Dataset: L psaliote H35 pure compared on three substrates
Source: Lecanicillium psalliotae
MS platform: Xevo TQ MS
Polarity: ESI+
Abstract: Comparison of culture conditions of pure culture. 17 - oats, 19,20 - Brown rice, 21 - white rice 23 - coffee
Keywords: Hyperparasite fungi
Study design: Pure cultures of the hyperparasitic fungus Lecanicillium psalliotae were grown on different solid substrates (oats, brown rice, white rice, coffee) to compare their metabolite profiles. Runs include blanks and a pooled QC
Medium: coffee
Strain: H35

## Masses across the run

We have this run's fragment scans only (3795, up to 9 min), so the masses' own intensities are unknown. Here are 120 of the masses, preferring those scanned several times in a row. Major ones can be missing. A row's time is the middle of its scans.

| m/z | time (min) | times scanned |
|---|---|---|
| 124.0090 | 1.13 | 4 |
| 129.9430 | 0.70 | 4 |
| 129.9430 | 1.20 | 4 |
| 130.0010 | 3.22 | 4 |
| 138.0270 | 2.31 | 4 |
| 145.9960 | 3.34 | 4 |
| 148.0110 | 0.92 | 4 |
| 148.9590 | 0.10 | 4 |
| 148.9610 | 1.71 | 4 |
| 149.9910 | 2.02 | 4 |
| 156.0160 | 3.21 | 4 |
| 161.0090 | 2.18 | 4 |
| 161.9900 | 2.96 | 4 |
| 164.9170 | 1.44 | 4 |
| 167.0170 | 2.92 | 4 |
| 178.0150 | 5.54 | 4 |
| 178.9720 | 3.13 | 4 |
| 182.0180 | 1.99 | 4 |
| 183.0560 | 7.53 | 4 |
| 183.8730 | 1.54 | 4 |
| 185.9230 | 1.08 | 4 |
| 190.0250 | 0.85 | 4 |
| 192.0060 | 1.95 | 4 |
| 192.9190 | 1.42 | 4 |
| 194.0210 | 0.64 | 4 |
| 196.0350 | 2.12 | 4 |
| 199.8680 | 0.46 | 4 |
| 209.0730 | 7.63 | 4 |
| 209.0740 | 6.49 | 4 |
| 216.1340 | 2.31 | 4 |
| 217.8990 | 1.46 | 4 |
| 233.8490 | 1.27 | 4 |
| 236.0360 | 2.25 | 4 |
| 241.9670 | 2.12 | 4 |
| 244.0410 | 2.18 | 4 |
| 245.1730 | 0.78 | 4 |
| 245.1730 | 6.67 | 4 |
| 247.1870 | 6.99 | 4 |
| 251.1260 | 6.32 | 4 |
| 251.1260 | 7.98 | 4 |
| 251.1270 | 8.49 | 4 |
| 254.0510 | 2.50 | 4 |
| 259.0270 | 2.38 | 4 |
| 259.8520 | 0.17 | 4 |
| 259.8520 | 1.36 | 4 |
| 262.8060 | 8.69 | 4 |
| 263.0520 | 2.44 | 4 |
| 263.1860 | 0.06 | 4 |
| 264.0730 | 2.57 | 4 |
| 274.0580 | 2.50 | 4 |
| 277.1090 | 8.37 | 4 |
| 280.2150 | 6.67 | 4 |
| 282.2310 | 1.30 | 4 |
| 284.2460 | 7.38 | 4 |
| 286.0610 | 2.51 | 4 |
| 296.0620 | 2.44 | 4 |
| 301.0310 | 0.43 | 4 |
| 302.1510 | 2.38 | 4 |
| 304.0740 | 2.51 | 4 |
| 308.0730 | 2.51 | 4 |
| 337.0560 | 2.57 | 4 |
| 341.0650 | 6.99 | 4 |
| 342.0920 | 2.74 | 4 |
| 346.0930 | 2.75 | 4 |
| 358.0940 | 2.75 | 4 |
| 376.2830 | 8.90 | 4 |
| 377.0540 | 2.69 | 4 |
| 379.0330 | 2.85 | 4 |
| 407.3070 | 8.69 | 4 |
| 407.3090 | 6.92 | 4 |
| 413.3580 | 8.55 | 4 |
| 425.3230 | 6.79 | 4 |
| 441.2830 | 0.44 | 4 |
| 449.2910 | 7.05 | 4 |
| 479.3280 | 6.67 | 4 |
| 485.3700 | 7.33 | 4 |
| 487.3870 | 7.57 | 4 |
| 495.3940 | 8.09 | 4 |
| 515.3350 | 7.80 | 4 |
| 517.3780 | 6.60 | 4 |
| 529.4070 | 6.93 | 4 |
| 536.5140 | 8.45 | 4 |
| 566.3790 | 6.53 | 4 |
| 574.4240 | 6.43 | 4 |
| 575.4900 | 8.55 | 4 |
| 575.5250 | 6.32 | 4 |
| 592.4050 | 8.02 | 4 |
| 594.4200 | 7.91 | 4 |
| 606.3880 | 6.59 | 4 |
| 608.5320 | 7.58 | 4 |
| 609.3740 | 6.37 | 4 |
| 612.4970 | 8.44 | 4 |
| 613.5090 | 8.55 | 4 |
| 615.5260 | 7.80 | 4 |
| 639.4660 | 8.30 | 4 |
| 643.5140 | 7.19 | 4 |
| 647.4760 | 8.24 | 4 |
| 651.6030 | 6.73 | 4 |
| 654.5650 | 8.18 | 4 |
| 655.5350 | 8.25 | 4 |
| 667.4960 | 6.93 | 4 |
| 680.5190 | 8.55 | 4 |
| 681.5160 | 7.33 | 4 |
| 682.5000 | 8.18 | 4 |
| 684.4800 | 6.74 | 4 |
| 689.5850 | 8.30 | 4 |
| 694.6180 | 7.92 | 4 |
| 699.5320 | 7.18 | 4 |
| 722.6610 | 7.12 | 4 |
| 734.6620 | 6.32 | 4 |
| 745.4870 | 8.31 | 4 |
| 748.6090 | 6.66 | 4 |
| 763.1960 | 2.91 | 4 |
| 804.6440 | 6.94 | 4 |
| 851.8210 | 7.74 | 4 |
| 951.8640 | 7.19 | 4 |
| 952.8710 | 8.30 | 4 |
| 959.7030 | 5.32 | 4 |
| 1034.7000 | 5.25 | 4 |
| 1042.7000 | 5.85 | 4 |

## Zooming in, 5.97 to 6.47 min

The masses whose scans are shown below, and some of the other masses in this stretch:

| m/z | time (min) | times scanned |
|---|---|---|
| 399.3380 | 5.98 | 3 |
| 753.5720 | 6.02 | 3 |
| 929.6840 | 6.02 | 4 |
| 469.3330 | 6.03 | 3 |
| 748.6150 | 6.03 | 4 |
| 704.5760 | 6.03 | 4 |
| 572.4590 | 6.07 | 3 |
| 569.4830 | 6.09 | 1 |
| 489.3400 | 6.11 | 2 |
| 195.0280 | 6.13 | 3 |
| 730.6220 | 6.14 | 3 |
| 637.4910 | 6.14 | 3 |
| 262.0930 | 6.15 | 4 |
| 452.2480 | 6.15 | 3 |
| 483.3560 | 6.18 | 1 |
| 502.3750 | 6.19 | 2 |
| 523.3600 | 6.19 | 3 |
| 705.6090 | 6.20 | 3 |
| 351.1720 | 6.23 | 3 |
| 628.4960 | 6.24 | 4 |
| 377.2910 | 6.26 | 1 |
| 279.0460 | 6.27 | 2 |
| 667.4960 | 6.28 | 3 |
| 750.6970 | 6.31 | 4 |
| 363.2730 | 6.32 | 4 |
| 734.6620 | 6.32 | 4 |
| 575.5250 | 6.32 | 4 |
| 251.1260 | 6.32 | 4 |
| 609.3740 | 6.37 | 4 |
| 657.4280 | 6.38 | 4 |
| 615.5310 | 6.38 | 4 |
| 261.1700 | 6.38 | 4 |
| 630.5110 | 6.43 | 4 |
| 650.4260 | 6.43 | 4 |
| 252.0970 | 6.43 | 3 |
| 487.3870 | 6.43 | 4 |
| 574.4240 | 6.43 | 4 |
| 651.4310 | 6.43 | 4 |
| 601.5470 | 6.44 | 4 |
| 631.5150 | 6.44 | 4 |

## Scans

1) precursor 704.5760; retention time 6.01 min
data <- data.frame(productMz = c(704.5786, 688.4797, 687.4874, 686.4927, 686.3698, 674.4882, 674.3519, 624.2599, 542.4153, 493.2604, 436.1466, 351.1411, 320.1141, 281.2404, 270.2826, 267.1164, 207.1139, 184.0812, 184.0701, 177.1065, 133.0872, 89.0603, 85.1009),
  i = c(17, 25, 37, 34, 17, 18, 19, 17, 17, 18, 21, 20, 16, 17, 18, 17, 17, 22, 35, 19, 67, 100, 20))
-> Small ions: 89.0603 C4H9O2+, 85.1009 C6H13+.

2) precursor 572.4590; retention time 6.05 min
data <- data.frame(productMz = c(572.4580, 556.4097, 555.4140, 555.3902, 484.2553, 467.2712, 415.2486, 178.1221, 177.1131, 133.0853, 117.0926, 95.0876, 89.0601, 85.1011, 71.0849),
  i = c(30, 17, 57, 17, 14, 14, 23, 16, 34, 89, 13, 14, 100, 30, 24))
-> Small ions: 89.0601 C4H9O2+, 85.1011 C6H13+, 71.0849 C5H11+.

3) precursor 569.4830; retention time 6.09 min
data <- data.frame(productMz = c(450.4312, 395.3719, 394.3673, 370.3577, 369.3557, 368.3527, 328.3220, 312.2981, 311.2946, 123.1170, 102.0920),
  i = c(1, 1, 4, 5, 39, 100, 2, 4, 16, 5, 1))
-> Tentative formulas, best first: C32H65N4O2S+, score 0.08.

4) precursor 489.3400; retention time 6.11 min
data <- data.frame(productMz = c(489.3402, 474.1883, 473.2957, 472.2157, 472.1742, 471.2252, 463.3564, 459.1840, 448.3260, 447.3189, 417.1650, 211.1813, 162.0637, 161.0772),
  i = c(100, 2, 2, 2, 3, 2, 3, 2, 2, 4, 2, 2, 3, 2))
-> Tentative composition C24H50NaO8+. Another ion of the same compound would help confirm this.

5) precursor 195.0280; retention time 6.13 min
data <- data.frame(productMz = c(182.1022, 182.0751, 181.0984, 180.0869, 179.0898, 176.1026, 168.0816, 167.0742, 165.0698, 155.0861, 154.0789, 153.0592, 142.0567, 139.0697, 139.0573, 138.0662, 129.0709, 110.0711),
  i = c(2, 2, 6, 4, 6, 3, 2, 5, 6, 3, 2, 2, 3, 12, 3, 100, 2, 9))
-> No annotation.

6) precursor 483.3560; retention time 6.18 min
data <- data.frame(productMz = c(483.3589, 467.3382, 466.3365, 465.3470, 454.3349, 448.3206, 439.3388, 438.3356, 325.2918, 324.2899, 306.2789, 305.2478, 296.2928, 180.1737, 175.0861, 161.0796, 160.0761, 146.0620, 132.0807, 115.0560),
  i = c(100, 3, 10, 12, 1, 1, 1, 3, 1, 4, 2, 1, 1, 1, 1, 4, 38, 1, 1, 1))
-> Mass differences fit H2O to 465.3470. Tentative formulas, best first: C28H48N2NaO3+, score 0.25.

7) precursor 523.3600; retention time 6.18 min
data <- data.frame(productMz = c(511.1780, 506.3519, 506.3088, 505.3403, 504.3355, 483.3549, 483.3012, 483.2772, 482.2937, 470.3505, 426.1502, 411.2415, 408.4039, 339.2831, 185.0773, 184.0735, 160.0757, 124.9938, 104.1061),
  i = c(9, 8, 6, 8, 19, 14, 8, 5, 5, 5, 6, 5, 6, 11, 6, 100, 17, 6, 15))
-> Tentative composition C26H53NO7P+. The selected precursor is its M+1 isotope peak.

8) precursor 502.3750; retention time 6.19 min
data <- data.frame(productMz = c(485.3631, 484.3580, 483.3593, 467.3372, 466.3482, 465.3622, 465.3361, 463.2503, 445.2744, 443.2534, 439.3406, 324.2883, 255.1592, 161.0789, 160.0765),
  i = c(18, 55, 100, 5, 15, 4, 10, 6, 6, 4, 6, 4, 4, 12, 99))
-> Tentative composition C30H49N2O4+. The selected precursor is its M+1 isotope peak.

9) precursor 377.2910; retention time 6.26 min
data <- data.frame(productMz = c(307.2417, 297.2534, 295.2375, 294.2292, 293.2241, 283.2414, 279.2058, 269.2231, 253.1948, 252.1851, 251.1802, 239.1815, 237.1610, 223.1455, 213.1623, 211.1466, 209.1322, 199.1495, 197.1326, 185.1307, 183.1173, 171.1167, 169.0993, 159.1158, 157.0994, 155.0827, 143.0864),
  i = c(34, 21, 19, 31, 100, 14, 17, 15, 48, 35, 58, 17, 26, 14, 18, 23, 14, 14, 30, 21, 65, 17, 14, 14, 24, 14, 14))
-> Small ions: 171.1167 C13H15+, 143.0864 C11H11+.

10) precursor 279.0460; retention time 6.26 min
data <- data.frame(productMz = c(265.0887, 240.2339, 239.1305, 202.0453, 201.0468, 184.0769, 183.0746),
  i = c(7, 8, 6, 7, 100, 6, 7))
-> Tentative formulas, best first: C14H13Cl2N2+, score 0.27.

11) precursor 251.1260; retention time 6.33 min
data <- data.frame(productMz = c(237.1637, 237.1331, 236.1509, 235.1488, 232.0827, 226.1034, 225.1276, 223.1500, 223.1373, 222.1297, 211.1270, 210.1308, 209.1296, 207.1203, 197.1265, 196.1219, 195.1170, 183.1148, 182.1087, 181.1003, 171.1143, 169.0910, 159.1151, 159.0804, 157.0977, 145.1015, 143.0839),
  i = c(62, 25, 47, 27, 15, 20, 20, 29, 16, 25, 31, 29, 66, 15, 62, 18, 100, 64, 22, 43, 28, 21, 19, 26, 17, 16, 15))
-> Small ions: 157.0977 C7H13N2O2+.

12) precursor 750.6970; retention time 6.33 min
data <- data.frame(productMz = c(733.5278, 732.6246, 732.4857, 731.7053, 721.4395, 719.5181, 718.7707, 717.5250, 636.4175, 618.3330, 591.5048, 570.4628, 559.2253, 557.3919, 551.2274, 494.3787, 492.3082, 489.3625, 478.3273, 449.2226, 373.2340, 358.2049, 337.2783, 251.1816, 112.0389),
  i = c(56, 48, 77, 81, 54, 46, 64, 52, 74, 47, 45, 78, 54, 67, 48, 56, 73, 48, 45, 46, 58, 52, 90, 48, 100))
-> Tentative composition C47H92NO5+.

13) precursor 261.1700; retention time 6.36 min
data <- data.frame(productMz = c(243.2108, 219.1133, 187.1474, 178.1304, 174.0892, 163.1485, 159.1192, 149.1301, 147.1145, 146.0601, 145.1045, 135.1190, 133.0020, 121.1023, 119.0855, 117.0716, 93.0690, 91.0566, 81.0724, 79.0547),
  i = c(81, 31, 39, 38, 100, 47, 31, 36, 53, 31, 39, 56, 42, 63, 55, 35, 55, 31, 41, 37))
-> Tentative composition C13H25O5+. This spectrum alone may not be enough to confirm it.

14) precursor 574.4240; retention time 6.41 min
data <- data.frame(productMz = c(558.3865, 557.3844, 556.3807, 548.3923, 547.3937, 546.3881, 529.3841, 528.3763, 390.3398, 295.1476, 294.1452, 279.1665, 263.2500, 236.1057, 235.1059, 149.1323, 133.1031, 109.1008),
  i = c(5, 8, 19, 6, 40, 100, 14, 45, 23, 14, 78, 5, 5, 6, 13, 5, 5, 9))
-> Small ions: 149.1323 C11H17+, 109.1008 C8H13+.

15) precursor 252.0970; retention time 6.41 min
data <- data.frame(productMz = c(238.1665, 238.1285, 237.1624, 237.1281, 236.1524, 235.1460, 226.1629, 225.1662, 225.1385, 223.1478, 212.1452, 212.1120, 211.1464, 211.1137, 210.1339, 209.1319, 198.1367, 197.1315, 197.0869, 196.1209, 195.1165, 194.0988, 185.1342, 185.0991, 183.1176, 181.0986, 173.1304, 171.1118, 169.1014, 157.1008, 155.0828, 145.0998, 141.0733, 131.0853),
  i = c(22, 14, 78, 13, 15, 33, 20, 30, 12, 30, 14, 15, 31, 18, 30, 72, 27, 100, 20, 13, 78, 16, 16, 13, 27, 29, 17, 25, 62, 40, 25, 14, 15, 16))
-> Unassigned.

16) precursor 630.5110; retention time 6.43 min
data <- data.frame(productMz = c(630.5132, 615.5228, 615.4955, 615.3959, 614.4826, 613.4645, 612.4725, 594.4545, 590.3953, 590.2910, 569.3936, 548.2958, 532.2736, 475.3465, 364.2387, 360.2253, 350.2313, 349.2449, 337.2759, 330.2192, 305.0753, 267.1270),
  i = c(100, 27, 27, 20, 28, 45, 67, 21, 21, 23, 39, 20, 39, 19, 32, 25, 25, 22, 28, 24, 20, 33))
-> Tentative composition C39H68NO5+.

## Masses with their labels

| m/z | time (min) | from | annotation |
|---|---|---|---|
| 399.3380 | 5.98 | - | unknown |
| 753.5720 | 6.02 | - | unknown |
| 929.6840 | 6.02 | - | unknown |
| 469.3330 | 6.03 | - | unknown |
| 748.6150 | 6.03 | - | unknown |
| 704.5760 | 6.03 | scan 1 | unknown |
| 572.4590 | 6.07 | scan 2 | unknown |
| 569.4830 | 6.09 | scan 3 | unknown |
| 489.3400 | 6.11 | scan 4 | tentatively C24H50NaO8+ |
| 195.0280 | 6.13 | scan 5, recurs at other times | unknown (perhaps background, or a peak's tail) |
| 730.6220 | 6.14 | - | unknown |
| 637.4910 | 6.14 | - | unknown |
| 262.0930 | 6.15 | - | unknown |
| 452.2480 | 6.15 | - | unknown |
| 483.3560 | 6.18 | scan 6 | unknown |
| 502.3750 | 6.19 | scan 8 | perhaps an isotope peak of C30H49N2O4+ |
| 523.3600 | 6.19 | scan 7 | perhaps an isotope peak of C26H53NO7P+ |
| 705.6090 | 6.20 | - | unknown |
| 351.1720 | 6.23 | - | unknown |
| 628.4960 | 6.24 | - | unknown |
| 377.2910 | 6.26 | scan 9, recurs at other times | unknown (perhaps background, or a peak's tail) |
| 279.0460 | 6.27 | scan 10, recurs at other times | unknown (perhaps background, or a peak's tail) |
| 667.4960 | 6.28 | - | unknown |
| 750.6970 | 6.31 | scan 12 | tentatively C47H92NO5+ |
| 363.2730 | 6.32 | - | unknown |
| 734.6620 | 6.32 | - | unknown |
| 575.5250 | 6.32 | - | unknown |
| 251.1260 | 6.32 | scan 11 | unknown |
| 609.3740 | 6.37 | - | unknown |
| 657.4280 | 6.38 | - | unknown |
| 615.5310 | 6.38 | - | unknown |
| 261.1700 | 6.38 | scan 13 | tentatively C13H25O5+ |
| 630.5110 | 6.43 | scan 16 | tentatively C39H68NO5+ |
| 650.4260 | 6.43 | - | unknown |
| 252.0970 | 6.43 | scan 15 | unknown |
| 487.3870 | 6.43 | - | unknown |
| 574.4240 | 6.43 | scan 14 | unknown |
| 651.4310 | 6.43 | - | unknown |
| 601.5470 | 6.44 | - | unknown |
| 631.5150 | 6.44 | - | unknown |